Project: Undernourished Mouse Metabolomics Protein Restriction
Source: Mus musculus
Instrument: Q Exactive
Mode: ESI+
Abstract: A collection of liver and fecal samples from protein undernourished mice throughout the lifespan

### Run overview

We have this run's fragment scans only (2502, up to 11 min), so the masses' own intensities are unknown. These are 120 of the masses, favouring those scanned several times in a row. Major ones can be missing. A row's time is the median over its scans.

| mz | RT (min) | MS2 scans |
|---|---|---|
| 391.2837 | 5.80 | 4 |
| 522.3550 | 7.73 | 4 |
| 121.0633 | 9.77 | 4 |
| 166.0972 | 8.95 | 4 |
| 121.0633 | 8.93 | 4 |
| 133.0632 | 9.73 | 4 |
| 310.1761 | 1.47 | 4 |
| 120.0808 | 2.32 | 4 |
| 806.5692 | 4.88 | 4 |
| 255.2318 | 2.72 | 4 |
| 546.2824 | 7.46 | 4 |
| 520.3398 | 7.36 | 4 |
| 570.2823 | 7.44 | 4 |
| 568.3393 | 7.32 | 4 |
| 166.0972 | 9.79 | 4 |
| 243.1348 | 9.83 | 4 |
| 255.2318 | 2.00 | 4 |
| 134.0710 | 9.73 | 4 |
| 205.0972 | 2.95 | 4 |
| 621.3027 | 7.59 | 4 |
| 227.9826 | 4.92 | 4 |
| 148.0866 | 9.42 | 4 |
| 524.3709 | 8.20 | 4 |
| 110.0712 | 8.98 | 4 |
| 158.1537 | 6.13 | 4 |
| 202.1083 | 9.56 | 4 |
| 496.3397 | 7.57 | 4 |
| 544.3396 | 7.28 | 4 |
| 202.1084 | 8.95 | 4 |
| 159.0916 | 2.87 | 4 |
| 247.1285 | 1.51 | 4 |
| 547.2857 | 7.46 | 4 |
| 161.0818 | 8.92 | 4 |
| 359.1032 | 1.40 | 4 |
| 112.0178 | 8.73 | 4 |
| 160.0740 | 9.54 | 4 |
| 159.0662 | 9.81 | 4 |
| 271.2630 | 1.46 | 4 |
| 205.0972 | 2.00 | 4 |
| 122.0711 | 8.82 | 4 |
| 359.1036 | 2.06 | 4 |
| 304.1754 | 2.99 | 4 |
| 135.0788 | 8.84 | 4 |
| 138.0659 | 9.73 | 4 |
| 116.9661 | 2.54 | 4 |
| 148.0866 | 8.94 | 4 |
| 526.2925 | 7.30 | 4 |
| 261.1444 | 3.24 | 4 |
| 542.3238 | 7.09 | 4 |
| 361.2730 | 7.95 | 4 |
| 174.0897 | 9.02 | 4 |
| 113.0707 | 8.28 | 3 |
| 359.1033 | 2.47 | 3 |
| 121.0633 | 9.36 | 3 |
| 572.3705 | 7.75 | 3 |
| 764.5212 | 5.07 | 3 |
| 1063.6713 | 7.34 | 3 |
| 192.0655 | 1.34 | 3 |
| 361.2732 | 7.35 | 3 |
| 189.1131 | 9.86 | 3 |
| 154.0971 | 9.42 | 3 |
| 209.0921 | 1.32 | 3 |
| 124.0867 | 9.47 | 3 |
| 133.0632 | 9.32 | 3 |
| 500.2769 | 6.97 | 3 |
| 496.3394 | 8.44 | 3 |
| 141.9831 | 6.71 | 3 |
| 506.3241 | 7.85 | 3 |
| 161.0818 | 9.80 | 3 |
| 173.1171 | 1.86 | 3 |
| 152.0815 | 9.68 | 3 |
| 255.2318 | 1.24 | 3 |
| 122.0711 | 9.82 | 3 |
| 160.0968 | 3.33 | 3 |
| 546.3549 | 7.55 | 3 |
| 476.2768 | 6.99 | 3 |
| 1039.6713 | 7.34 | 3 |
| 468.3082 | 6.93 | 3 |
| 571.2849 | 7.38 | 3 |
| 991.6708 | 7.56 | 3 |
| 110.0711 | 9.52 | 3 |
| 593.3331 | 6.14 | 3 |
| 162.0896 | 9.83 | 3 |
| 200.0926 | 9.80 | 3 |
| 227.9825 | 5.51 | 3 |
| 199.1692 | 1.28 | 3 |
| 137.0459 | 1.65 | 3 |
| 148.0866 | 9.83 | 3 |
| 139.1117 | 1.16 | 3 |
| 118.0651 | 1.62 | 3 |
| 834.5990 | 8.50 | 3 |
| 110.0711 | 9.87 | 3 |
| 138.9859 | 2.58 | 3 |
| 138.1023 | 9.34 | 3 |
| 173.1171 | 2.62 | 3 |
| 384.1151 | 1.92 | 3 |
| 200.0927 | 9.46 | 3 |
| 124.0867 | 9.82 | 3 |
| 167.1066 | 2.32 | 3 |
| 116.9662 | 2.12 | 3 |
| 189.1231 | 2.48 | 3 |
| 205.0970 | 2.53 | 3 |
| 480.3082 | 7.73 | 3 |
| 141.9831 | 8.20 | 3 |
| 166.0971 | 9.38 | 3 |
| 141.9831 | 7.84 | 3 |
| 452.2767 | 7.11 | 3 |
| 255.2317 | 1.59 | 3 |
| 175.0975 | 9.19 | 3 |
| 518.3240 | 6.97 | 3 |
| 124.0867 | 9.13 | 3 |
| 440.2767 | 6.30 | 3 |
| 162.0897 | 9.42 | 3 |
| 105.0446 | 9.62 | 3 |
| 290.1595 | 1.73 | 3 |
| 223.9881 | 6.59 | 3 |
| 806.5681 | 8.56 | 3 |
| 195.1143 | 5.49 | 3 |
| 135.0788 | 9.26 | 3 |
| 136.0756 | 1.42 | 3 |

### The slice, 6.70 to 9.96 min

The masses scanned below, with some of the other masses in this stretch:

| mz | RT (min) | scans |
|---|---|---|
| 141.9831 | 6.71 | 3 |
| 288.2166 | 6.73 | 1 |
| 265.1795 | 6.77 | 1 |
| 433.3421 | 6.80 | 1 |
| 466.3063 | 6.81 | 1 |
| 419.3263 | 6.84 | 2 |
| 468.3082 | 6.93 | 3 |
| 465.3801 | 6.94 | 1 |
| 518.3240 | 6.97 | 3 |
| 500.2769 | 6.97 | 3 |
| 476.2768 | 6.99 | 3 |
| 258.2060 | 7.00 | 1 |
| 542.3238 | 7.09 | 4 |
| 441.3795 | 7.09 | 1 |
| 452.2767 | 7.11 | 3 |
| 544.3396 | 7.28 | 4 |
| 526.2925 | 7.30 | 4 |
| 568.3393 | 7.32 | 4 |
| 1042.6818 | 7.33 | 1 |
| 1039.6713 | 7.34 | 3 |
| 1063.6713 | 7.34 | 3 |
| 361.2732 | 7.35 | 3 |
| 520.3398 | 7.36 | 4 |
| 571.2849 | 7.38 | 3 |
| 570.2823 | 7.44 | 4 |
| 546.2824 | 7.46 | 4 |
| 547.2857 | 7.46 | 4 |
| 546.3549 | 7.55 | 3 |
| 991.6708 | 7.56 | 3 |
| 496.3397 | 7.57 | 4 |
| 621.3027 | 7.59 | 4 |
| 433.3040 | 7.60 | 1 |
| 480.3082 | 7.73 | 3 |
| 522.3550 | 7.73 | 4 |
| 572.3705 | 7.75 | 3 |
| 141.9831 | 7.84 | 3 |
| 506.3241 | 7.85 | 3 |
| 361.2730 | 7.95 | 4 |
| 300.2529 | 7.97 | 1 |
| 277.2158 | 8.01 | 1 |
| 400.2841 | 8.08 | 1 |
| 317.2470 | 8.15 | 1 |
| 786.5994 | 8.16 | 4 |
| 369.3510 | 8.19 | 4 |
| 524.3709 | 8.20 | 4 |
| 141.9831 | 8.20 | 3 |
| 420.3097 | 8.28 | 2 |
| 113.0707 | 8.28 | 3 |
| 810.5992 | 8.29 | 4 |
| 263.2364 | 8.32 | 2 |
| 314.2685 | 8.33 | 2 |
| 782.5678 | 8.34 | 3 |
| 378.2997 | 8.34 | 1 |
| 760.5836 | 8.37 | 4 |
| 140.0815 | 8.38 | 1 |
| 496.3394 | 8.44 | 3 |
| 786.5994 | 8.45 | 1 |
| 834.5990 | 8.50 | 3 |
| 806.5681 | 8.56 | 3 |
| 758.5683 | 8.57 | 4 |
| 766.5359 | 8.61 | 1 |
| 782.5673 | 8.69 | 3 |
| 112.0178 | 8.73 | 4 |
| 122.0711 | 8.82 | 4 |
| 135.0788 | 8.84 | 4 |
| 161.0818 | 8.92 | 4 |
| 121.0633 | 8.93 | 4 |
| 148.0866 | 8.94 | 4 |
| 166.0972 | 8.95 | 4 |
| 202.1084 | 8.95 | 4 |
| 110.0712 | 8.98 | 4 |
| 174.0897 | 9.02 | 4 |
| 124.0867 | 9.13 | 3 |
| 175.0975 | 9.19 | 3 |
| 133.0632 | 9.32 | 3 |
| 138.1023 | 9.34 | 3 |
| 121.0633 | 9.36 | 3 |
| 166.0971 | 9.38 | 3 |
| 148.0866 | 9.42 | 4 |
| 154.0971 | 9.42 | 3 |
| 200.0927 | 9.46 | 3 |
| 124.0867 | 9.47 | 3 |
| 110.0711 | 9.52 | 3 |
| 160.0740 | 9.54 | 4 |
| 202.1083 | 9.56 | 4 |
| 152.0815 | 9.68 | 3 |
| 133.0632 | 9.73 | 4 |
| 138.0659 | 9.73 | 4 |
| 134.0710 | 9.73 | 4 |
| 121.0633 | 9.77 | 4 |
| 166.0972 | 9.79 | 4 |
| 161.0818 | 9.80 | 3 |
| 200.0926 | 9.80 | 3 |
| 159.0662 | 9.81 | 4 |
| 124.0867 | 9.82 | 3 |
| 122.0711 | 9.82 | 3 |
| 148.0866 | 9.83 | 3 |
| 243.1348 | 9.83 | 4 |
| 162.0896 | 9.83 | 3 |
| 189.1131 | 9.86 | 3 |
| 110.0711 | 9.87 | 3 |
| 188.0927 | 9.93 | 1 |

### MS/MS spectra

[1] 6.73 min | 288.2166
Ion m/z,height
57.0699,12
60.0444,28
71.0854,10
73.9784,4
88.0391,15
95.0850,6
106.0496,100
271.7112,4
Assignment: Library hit: CCCCCCCCCCCC(=O)NC(CO)C(=O)O; C15H29NO4; [M+H]+. Chain isomers are possible.
Fragment ions: 106.0496 C3H8NO3+ (C12H22O lost); 95.0850 C7H11+ (C8H19NO4 lost); 88.0391 C3H6NO2+; 71.0854 C5H11+; 60.0444 C2H6NO+; 57.0699 C4H9+

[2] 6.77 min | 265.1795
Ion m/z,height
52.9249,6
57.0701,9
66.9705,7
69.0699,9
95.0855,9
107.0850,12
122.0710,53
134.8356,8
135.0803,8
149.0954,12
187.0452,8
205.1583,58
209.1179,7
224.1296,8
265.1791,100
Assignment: The ion is C16H25O3+. Estimated probability 0.93.
Fragment ions: 265.1791 precursor; 205.1583 C14H21O+ (C2H4O2 lost); 149.0954 C10H13O+ (C6H12O2 lost); 135.0803 C9H11O+ (C7H14O2 lost); 107.0850 C8H11+ (C8H14O3 lost); 95.0855 C7H11+ (C9H14O3 lost); 69.0699 C5H9+ (C11H16O3 lost); 57.0701 C4H9+

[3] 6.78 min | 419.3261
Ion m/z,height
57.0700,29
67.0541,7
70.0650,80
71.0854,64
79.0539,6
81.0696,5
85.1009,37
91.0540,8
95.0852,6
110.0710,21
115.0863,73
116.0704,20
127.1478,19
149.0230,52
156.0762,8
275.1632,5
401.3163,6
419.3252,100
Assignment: Likely formula C25H42N2O3 ([M+H]+, ion C25H43N2O3+). Estimated probability 0.80.
Fragment ions: 419.3252 precursor; 401.3163 C25H41N2O2+ (H2O lost); 275.1632 C17H23O3+ (C8H20N2 lost); 149.0230 C8H5O3+; 127.1478 C9H19+; 116.0704 C5H10NO2+; 115.0863 C5H11N2O+; 95.0852 C7H11+; 91.0540 C7H7+; 85.1009 C6H13+; 81.0696 C6H9+; 79.0539 C6H7+; 71.0854 C5H11+; 70.0650 C4H8N+; 67.0541 C5H7+; 57.0700 C4H9+

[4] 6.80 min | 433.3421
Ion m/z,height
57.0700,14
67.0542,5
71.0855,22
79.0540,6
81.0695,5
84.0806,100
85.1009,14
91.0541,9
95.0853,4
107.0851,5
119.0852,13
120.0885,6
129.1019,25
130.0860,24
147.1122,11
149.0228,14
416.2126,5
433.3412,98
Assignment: C26H44N2O3, [M+H]+: FA 20:4 amide of lysine or an isomer (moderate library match).
Fragment ions: 433.3412 precursor; 147.1122 C6H15N2O2+; 130.0860 C6H12NO2+; 129.1019 C6H13N2O+; 119.0852 C9H11+; 107.0851 C8H11+; 95.0853 C7H11+; 91.0541 C7H7+; 84.0806 C5H10N+; 81.0695 C6H9+; 79.0540 C6H7+; 67.0542 C5H7+; 57.0700 C4H9+

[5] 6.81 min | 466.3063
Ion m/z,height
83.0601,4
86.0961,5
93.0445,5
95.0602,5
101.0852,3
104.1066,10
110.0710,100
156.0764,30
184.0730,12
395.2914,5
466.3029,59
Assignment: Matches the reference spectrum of *NC(Cc1ncc[nH]1)C(=O)O with * = one 22:6 acyl chain: C28H39N3O3, ion [M+H]+.
Fragment ions: 466.3029 precursor; 156.0764 C6H10N3O2+; 110.0710 C5H8N3+; 95.0602 C5H7N2+; 93.0445 C5H5N2+; 83.0601 C4H7N2+

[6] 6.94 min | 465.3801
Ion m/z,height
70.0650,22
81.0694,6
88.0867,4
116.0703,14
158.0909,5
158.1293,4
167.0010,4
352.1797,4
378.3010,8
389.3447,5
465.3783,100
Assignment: Likely formula C26H48N4O3 ([M+H]+, ion C26H49N4O3+). Estimated probability 0.91. Likely class: Carboxylic acids and derivatives.
Fragment ions: 465.3783 precursor; 378.3010 C26H38N2+•; 116.0703 C5H10NO2+; 88.0867 C3H10N3+; 81.0694 C6H9+; 70.0650 C4H8N+

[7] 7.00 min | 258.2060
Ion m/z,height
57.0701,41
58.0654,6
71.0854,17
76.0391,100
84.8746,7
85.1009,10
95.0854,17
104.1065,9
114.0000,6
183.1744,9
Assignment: Formula C14H27NO3, ion [M+H]+. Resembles N-Lauroylglycine (CCCCCCCCCCCC(=O)NCC(=O)O) but not peak for peak; possibly an isomer. The spectrum does not place double bonds or branches.
Fragment ions: 183.1744 C12H23O+ (C2H5NO2 lost); 95.0854 C7H11+ (C7H17NO3 lost); 85.1009 C6H13+ (C8H15NO3 lost); 76.0391 C2H6NO2+ (C12H22O lost); 71.0854 C5H11+ (C9H17NO3 lost); 57.0701 C4H9+

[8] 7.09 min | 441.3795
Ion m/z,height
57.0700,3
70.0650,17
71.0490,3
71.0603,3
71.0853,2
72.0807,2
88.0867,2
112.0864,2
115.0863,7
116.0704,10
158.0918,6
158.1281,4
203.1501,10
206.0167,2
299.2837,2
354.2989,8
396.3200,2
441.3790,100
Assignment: Level 3: related to the [M+H]+ ion of C16:0 N-Acyl Arginine, CCCCCCCCCCCCCCCC(=O)NC(CCCN=C(N)N)C(=O)O, with +C2H4 (+28.0313 Da). That gives C24H48N4O3 ([M+H]+). Likely change: C2H4 more (chain two carbons longer, or two methyls). Treat the relationship as a lead only.
Fragment ions: 441.3790 precursor; 396.3200 C22H42N3O3+ (C2H7N lost); 354.2989 C21H40NO3+ (C3H9N3 lost); 203.1501 C8H19N4O2+; 158.1281 C7H16N3O+; 158.0918 C6H12N3O2+; 116.0704 C5H10NO2+; 115.0863 C5H11N2O+; 112.0864 C5H10N3+; 88.0867 C3H10N3+; 72.0807 C4H10N+; 71.0853 C5H11+; 71.0490 C4H7O+; 70.0650 C4H8N+; 57.0700 C4H9+

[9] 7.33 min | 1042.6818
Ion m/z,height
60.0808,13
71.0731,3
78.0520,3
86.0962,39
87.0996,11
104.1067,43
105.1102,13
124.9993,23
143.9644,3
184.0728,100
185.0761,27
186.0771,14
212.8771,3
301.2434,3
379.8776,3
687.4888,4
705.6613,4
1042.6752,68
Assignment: Fragments with one fitting formula: 104.1067 C5H14NO+, 86.0962 C5H12N+, 60.0808 C3H10N+. Commonly read as 104.1067 (choline), though other structures fit. No formula scored well. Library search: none.

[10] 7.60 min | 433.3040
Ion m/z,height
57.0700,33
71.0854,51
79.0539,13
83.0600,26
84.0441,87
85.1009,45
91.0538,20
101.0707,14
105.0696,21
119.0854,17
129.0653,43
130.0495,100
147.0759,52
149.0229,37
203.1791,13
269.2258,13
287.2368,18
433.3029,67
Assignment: Likely formula C25H40N2O4 ([M+H]+, ion C25H41N2O4+). Estimated probability 0.85. Likely class: Carboxylic acids and derivatives.
Fragment ions: 433.3029 precursor; 287.2368 C20H31O+ (C5H10N2O3 lost); 269.2258 C20H29+ (C5H12N2O4 lost); 203.1791 C15H23+; 149.0229 C8H5O3+; 147.0759 C5H11N2O3+; 130.0495 C5H8NO3+; 129.0653 C5H9N2O2+; 119.0854 C9H11+; 105.0696 C8H9+; 101.0707 C4H9N2O+; 91.0538 C7H7+; 85.1009 C6H13+; 84.0441 C4H6NO+; 83.0600 C4H7N2+; 79.0539 C6H7+; 71.0854 C5H11+; 57.0700 C4H9+

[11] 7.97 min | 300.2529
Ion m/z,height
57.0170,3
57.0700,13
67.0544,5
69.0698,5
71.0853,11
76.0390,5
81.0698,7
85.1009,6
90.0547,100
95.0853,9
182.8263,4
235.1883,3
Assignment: [M+H]+, C17H33NO3, CCCCCCCCCCCCCC(=O)NC(C)C(=O)O, Ala-C14:0 [level 2] The spectrum does not place double bonds or branches.
Fragment ions: 95.0853 C7H11+; 90.0547 C3H8NO2+; 85.1009 C6H13+; 81.0698 C6H9+; 71.0853 C5H11+; 69.0698 C5H9+; 67.0544 C5H7+; 57.0700 C4H9+

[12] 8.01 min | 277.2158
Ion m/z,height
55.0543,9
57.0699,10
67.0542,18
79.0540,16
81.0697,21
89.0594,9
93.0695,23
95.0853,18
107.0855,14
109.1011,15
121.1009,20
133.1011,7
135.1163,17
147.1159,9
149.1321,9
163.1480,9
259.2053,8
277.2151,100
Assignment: C18H30O3, [M+H-H2O]+: FA 18:3;O or an isomer (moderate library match). Belongs to fatty acid.
Fragment ions: 277.2151 precursor; 259.2053 C18H27O+ (H2O lost); 163.1480 C12H19+ (C6H10O2 lost); 149.1321 C11H17+ (C7H12O2 lost); 147.1159 C11H15+ (C7H14O2 lost); 135.1163 C10H15+ (C8H14O2 lost); 133.1011 C10H13+ (C8H16O2 lost); 121.1009 C9H13+ (C9H16O2 lost); 109.1011 C8H13+ (C10H16O2 lost); 107.0855 C8H11+ (C10H18O2 lost); 95.0853 C7H11+ (C11H18O2 lost); 93.0695 C7H9+ (C11H20O2 lost); 81.0697 C6H9+ (C12H20O2 lost); 79.0540 C6H7+ (C12H22O2 lost); 67.0542 C5H7+; 57.0699 C4H9+; 55.0543 C4H7+

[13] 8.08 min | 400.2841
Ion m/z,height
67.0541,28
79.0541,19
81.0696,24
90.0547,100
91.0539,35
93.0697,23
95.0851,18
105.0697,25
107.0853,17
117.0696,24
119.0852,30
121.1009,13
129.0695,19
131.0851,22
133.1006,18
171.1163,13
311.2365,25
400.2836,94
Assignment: The ion is C25H38NO3+. Estimated probability 1.00. Likely class: Carboxylic acids and derivatives.
Fragment ions: 400.2836 precursor; 311.2365 C22H31O+ (C3H7NO2 lost); 171.1163 C13H15+; 133.1006 C10H13+; 131.0851 C10H11+; 129.0695 C10H9+; 121.1009 C9H13+; 119.0852 C9H11+; 117.0696 C9H9+; 107.0853 C8H11+; 105.0697 C8H9+; 95.0851 C7H11+; 93.0697 C7H9+; 91.0539 C7H7+; 90.0547 C3H8NO2+; 81.0696 C6H9+; 79.0541 C6H7+; 67.0541 C5H7+

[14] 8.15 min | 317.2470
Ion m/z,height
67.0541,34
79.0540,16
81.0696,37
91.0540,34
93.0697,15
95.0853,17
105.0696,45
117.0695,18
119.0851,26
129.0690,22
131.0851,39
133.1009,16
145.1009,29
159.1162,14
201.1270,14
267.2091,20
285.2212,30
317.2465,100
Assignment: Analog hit: FA 20:4;O | [M+H-H2O]+ | delta +14.0157 | +CH2. Ion formula C21H33O2+. Reads as one more CH2 (methylated form or homolog). The formula is firmer than the structure.
Fragment ions: 317.2465 precursor; 285.2212 C20H29O+ (CH4O lost); 201.1270 C14H17O+ (C7H16O lost); 159.1162 C12H15+ (C9H18O2 lost); 145.1009 C11H13+ (C10H20O2 lost); 133.1009 C10H13+ (C11H20O2 lost); 131.0851 C10H11+ (C11H22O2 lost); 129.0690 C10H9+ (C11H24O2 lost); 119.0851 C9H11+ (C12H22O2 lost); 117.0695 C9H9+; 105.0696 C8H9+; 95.0853 C7H11+; 93.0697 C7H9+; 91.0540 C7H7+; 81.0696 C6H9+; 79.0540 C6H7+; 67.0541 C5H7+

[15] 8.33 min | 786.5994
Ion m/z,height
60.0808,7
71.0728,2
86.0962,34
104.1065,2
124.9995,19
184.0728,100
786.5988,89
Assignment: [M+H]+ of PC 36:2, C44H84NO8P (rule-based lipid annotation). Only the total of carbons and double bonds is known.
Fragment ions: 786.5988 precursor; 184.0728 C5H15NO4P+; 124.9995 C2H6O4P+; 86.0962 C5H12N+; 60.0808 C3H10N+

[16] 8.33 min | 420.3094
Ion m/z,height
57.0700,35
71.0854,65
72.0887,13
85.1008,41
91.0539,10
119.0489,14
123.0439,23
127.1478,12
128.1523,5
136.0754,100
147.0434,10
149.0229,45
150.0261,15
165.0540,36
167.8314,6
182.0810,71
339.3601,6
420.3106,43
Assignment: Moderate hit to Tyr-C16:0, C(CCCCC)CCCCCCCCCC(=O)NC(Cc1ccc(O)cc1)C(=O)O; C25H41NO4 as [M+H]+. The formula is firmer than the structure. Branching and double-bond position are not determined by this spectrum.
Fragment ions: 420.3106 precursor; 182.0810 C9H12NO3+; 165.0540 C9H9O3+; 147.0434 C9H7O2+; 136.0754 C8H10NO+; 123.0439 C7H7O2+; 119.0489 C8H7O+; 91.0539 C7H7+; 85.1008 C6H13+; 71.0854 C5H11+; 57.0700 C4H9+

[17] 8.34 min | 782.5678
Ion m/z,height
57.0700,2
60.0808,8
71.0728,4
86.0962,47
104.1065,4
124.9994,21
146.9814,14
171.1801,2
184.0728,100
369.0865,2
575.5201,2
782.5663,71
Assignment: The ion is C42H82NNaO8P+. Estimated probability 0.95.
Fragment ions: 782.5663 precursor; 146.9814 C2H5NaO4P+; 86.0962 C5H12N+; 60.0808 C3H10N+

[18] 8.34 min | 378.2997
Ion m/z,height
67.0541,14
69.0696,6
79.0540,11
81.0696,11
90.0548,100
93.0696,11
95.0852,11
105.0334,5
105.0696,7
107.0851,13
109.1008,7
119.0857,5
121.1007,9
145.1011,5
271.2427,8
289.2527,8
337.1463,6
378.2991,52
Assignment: The ion is C23H40NO3+. Estimated probability 1.00.
Fragment ions: 378.2991 precursor; 289.2527 C20H33O+ (C3H7NO2 lost); 145.1011 C11H13+; 121.1007 C9H13+; 119.0857 C9H11+; 109.1008 C8H13+; 107.0851 C8H11+; 105.0696 C8H9+; 105.0334 C7H5O+; 95.0852 C7H11+; 93.0696 C7H9+; 90.0548 C3H8NO2+; 81.0696 C6H9+; 79.0540 C6H7+; 69.0696 C5H9+; 67.0541 C5H7+

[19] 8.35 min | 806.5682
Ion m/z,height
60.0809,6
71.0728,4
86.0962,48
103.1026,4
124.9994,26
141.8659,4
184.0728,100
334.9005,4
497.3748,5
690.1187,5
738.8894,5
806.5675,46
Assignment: Fragments are those of a phosphatidylcholine. Mass fits PC 38:6, C46H80NO8P, as [M+H]+.
Fragment ions: 806.5675 precursor; 497.3748 C29H54O4P+; 184.0728 C5H15NO4P+; 124.9994 C2H6O4P+; 86.0962 C5H12N+; 60.0809 C3H10N+

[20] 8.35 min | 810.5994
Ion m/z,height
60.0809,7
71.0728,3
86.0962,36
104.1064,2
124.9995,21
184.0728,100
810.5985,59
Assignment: Fragments are those of a phosphatidylcholine. Mass fits PC 38:4, C46H84NO8P, as [M+H]+.
Fragment ions: 810.5985 precursor; 184.0728 C5H15NO4P+; 124.9995 C2H6O4P+; 86.0962 C5H12N+; 60.0809 C3H10N+

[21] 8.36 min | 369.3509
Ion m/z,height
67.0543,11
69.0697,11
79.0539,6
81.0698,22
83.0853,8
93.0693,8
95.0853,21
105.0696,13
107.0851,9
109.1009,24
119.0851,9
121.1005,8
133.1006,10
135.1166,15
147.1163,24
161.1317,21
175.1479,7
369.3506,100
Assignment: The ion is C27H45+. Estimated probability 1.00. Likely class: Steroids and steroid derivatives.
Fragment ions: 369.3506 precursor; 175.1479 C13H19+ (C14H26 lost); 161.1317 C12H17+; 147.1163 C11H15+; 135.1166 C10H15+; 133.1006 C10H13+; 121.1005 C9H13+; 119.0851 C9H11+; 109.1009 C8H13+; 107.0851 C8H11+; 105.0696 C8H9+; 95.0853 C7H11+; 93.0693 C7H9+; 83.0853 C6H11+; 81.0698 C6H9+; 79.0539 C6H7+; 69.0697 C5H9+; 67.0543 C5H7+

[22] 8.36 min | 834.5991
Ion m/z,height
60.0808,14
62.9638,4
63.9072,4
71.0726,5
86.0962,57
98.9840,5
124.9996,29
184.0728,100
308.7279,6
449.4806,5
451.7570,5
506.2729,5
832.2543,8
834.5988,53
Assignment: Level 3: PC 40:6 | C48H84NO8P | [M+H]+.
Fragment ions: 834.5988 precursor; 184.0728 C5H15NO4P+; 124.9996 C2H6O4P+; 98.9840 H4O4P+; 86.0962 C5H12N+; 60.0808 C3H10N+

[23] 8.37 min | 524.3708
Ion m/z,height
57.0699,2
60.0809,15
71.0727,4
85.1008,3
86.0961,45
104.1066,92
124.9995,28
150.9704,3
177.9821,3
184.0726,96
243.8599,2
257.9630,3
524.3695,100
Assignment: lysophosphatidylcholine; LPC 18:0; C26H54NO7P; [M+H]+.
Fragment ions: 524.3695 precursor; 184.0726 C5H15NO4P+; 124.9995 C2H6O4P+; 104.1066 C5H14NO+; 86.0961 C5H12N+; 60.0809 C3H10N+

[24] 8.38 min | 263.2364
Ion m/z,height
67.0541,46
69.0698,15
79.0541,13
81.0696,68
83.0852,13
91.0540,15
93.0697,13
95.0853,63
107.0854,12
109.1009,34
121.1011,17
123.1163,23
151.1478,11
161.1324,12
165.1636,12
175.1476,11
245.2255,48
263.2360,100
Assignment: The ion is C18H31O+. Estimated probability 1.00. Likely class: Fatty Acyls.
Fragment ions: 263.2360 precursor; 245.2255 C18H29+ (H2O lost); 175.1476 C13H19+ (C5H12O lost); 165.1636 C12H21+ (C6H10O lost); 161.1324 C12H17+ (C6H14O lost); 151.1478 C11H19+ (C7H12O lost); 123.1163 C9H15+ (C9H16O lost); 121.1011 C9H13+ (C9H18O lost); 109.1009 C8H13+ (C10H18O lost); 107.0854 C8H11+ (C10H20O lost); 95.0853 C7H11+ (C11H20O lost); 93.0697 C7H9+ (C11H22O lost); 91.0540 C7H7+ (C11H24O lost); 83.0852 C6H11+ (C12H20O lost); 81.0696 C6H9+ (C12H22O lost); 79.0541 C6H7+ (C12H24O lost); 69.0698 C5H9+ (C13H22O lost); 67.0541 C5H7+ (C13H24O lost)

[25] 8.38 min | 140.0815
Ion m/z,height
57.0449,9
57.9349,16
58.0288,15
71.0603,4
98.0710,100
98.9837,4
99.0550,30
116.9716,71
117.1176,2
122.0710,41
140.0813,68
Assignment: The ion is C6H10N3O+. Estimated probability 1.00.
Fragment ions: 140.0813 precursor; 122.0710 C6H8N3+ (H2O lost); 99.0550 C4H7N2O+ (C2H3N lost); 98.0710 C4H8N3+ (C2H2O lost); 58.0288 C2H4NO+ (C4H6N2 lost); 57.0449 C2H5N2+ (C4H5NO lost)

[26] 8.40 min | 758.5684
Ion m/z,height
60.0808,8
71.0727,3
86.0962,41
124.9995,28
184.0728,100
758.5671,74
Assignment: [M+H]+ of PC 34:2, C42H80NO8P (rule-based lipid annotation).
Fragment ions: 758.5671 precursor; 184.0728 C5H15NO4P+; 124.9995 C2H6O4P+; 86.0962 C5H12N+; 60.0808 C3H10N+

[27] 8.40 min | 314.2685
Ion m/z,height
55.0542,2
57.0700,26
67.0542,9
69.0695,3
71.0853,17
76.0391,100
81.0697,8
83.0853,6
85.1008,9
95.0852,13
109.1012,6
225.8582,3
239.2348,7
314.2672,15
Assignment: [M+H]+ of N-palmitoylglycine (C18H35NO3); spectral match. CCCCCCCCCCCCCCCC(=O)NCC(=O)O Chain, branch and double-bond positions are not determined.
Fragment ions: 314.2672 precursor; 109.1012 C8H13+; 95.0852 C7H11+; 85.1008 C6H13+; 83.0853 C6H11+; 81.0697 C6H9+; 76.0391 C2H6NO2+; 71.0853 C5H11+; 69.0695 C5H9+; 67.0542 C5H7+; 57.0700 C4H9+; 55.0542 C4H7+

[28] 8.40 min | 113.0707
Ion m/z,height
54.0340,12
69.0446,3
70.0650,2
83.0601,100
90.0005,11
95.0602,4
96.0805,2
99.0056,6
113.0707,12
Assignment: The ion is C5H9N2O+. Estimated probability 1.00.
Candidates for C5H8N2O [M+H]+, with the chance of each: 24% 2H-pyrimidin-1-ylmethanol, OCN1C=CC=NC1; 3% N#CCCN1COC1 (in silico); 73% none of these
Fragment ions: 113.0707 precursor; 95.0602 C5H7N2+ (H2O lost); 83.0601 C4H7N2+ (CH2O lost); 54.0340 C3H4N+ (C2H5NO lost)

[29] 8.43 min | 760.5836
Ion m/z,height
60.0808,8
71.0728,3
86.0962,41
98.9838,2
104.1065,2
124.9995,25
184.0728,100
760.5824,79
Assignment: Fragments are those of a phosphatidylcholine. Mass fits PC 34:1, C42H82NO8P, as [M+H]+. Sum composition; the individual chains are not resolved.
Fragment ions: 760.5824 precursor; 184.0728 C5H15NO4P+; 124.9995 C2H6O4P+; 86.0962 C5H12N+; 60.0808 C3H10N+

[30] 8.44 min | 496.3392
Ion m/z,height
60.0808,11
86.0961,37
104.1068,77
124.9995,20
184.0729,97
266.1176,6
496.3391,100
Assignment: [M+H]+ of LPC 16:0, C24H50NO7P (rule-based lipid annotation).
Fragment ions: 496.3391 precursor; 184.0729 C5H15NO4P+; 124.9995 C2H6O4P+; 104.1068 C5H14NO+; 86.0961 C5H12N+; 60.0808 C3H10N+

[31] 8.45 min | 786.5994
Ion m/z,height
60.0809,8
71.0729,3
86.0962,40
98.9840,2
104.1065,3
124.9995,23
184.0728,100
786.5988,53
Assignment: PC 36:2, C44H84NO8P, [M+H]+; phosphatidylcholine by its class-specific fragments.
Fragment ions: 786.5988 precursor; 184.0728 C5H15NO4P+; 124.9995 C2H6O4P+; 86.0962 C5H12N+; 60.0809 C3H10N+

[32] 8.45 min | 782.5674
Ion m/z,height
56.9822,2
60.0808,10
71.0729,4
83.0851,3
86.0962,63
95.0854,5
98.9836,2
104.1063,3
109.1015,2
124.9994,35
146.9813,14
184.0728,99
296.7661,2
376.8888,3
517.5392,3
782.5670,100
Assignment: The ion is C42H82NNaO8P+. Estimated probability 0.95. Likely class: Glycerophospholipids.
Fragment ions: 782.5670 precursor; 146.9813 C2H5NaO4P+; 95.0854 C7H11+; 86.0962 C5H12N+; 60.0808 C3H10N+

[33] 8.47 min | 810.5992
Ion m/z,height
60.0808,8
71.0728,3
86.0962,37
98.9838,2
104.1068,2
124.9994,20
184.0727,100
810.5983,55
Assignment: [M+H]+ of PC 38:4, C46H84NO8P (rule-based lipid annotation).
Fragment ions: 810.5983 precursor; 184.0727 C5H15NO4P+; 124.9994 C2H6O4P+; 86.0962 C5H12N+; 60.0808 C3H10N+

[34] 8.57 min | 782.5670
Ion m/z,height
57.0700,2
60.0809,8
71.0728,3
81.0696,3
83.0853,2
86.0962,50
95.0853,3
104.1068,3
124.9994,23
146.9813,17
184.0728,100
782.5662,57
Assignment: The ion is C42H82NNaO8P+. Estimated probability 0.95.
Fragment ions: 782.5662 precursor; 146.9813 C2H5NaO4P+; 86.0962 C5H12N+; 60.0809 C3H10N+

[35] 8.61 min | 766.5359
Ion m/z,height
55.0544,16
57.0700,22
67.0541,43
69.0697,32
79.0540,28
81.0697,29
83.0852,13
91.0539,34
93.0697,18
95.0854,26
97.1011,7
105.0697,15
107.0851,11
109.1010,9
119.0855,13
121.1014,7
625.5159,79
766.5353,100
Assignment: PE 38:5, C43H76NO8P, [M+H]+; phosphatidylethanolamine by its class-specific fragments.
Fragment ions: 766.5353 precursor; 121.1014 C9H13+; 119.0855 C9H11+; 109.1010 C8H13+; 107.0851 C8H11+; 105.0697 C8H9+; 97.1011 C7H13+; 95.0854 C7H11+; 93.0697 C7H9+; 91.0539 C7H7+; 83.0852 C6H11+; 81.0697 C6H9+; 79.0540 C6H7+; 69.0697 C5H9+; 67.0541 C5H7+; 57.0700 C4H9+; 55.0544 C4H7+

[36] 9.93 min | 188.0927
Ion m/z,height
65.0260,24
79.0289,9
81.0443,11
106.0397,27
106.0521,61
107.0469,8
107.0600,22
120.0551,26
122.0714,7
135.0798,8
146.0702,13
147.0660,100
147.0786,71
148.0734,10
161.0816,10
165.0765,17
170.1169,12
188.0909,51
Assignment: Tentative formulas, best first: C9H10N5+ 0.79. Under C9H10N5+: assigned ions: 161.0816 C8H9N4+, 147.0660 C7H7N4+, 146.0702 C8H8N3+, 122.0714 C6H8N3+, 120.0551 C6H6N3+, 107.0600 C6H7N2+, 106.0397 C5H4N3+, 81.0443 C4H5N2+, 79.0289 C4H3N2+. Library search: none.

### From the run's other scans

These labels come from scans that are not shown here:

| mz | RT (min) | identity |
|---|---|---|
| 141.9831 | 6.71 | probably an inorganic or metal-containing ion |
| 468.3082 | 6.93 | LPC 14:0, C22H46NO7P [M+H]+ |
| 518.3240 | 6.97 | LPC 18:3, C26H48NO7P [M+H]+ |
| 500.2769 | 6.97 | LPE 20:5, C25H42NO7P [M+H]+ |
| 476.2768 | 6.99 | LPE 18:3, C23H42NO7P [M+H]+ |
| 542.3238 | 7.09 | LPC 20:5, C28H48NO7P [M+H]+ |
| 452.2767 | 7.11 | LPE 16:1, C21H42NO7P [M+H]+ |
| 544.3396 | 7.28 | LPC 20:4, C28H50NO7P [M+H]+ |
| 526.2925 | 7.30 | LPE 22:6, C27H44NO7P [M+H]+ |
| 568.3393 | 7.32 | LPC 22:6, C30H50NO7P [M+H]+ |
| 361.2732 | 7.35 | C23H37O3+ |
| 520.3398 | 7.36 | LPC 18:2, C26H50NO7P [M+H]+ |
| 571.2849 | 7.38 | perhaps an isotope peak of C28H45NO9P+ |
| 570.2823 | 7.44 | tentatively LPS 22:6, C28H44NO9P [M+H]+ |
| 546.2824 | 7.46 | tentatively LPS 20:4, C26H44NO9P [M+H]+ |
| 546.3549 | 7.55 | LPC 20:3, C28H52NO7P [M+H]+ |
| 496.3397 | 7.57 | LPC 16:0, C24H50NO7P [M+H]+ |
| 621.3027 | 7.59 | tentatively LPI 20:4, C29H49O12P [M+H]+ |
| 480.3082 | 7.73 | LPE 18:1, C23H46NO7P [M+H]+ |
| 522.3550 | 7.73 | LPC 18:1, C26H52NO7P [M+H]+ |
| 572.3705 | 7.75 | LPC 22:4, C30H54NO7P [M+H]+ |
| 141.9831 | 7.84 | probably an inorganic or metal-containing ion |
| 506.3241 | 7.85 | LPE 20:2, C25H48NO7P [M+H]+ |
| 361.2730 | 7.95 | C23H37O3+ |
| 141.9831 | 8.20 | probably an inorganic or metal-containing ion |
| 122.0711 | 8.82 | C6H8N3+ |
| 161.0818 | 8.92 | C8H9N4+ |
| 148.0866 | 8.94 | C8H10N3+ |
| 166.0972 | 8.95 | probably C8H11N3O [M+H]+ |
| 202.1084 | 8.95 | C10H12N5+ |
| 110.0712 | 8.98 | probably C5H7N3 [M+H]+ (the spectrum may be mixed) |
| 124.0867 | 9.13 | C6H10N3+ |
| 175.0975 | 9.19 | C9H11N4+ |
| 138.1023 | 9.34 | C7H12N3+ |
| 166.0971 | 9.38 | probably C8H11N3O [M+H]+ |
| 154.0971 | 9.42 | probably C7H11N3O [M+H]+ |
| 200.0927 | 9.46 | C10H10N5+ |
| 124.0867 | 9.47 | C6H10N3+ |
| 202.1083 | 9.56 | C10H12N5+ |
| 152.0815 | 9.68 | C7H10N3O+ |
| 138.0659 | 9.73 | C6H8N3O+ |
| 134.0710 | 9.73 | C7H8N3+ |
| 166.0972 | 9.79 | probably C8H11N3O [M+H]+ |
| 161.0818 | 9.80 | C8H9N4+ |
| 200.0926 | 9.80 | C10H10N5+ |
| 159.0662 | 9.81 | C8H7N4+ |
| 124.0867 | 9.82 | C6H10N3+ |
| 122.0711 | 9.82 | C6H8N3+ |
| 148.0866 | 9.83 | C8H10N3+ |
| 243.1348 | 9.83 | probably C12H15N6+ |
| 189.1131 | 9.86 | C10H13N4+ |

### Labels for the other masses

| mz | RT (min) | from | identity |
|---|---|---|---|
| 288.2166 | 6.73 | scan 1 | putatively CCCCCCCCCCCC(=O)NC(CO)C(=O)O or an isomer, C15H29NO4 [M+H]+ |
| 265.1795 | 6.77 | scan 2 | C16H25O3+ |
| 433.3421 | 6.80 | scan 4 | tentatively FA 20:4 amide of lysine or an isomer, C26H44N2O3 [M+H]+ |
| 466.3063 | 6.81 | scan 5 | probably C28H39N3O3 [M+H]+ |
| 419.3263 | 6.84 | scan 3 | probably C25H42N2O3 [M+H]+ |
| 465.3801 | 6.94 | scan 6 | probably C26H48N4O3 [M+H]+ |
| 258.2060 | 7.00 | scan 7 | tentatively N-Lauroylglycine or an isomer, C14H27NO3 [M+H]+ |
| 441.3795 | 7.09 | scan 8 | probably C24H48N4O3 [M+H]+ |
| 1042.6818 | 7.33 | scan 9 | no label |
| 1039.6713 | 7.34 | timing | probably [2M+H]+ of the molecule that gives 520.3398 (LPC 18:2) |
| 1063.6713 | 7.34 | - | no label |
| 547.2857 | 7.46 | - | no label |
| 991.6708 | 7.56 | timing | probably [2M+H]+ of the molecule that gives 496.3397 (LPC 16:0) |
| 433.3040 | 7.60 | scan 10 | probably C25H40N2O4 [M+H]+ |
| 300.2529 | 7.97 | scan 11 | putatively Ala-C14:0 or an isomer, C17H33NO3 [M+H]+ |
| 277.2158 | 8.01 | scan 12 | tentatively FA 18:3;O or an isomer, C18H30O3 [M+H-H2O]+ |
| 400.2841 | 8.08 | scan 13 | C25H38NO3+ |
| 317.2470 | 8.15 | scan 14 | C21H33O2+ |
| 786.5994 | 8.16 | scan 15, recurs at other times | PC 36:2, C44H84NO8P [M+H]+ (perhaps background, or a peak's tail) |
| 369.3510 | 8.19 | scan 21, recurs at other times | C27H45+ (perhaps background, or a peak's tail) |
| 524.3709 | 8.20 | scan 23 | LPC 18:0, C26H54NO7P [M+H]+ |
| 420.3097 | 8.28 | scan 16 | tentatively Tyr-C16:0 or an isomer, C25H41NO4 [M+H]+ |
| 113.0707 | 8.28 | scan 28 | C5H9N2O+ |
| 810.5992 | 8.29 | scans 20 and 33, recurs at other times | PC 38:4, C46H84NO8P [M+H]+ (perhaps background, or a peak's tail) |
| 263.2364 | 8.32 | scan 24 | C18H31O+ |
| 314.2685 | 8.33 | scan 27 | putatively N-palmitoylglycine or an isomer, C18H35NO3 [M+H]+ |
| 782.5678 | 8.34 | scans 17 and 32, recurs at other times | C42H82NNaO8P+ (perhaps background, or a peak's tail) |
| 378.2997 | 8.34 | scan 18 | C23H40NO3+ |
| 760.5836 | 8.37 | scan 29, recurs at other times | PC 34:1, C42H82NO8P [M+H]+ (perhaps background, or a peak's tail) |
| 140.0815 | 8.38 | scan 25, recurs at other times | C6H10N3O+ (perhaps background, or a peak's tail) |
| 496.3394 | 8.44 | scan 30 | LPC 16:0, C24H50NO7P [M+H]+ |
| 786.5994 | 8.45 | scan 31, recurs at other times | PC 36:2, C44H84NO8P [M+H]+ (perhaps background, or a peak's tail) |
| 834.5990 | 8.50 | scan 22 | PC 40:6, C48H84NO8P [M+H]+ |
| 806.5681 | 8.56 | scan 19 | PC 38:6, C46H80NO8P [M+H]+ |
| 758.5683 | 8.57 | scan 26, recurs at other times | PC 34:2, C42H80NO8P [M+H]+ (perhaps background, or a peak's tail) |
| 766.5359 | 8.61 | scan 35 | PE 38:5, C43H76NO8P [M+H]+ |
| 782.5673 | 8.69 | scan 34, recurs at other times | C42H82NNaO8P+ (perhaps background, or a peak's tail) |
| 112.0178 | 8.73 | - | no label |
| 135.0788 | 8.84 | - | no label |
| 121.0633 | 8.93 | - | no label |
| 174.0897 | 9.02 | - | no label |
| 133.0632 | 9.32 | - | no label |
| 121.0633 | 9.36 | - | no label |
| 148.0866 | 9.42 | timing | probably [M+H-H2O]+ of the molecule that gives 166.0971 (C8H11N3O) |
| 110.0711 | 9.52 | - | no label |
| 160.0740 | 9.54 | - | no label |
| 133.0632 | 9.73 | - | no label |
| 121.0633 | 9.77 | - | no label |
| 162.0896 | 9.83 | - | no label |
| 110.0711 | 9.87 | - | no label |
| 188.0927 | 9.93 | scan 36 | no label |

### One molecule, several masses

- At 7.36 min, 2 masses probably come from one molecule, LPC 18:2 (C26H50NO7P): 520.3398 [M+H]+ and 1039.6713 [2M+H]+.
- At 7.57 min, 2 masses probably come from one molecule, LPC 16:0 (C24H50NO7P): 496.3397 [M+H]+ and 991.6708 [2M+H]+.
- At 9.38 min, 2 masses probably come from one molecule, C8H11N3O: 166.0971 [M+H]+ and 148.0866 [M+H-H2O]+.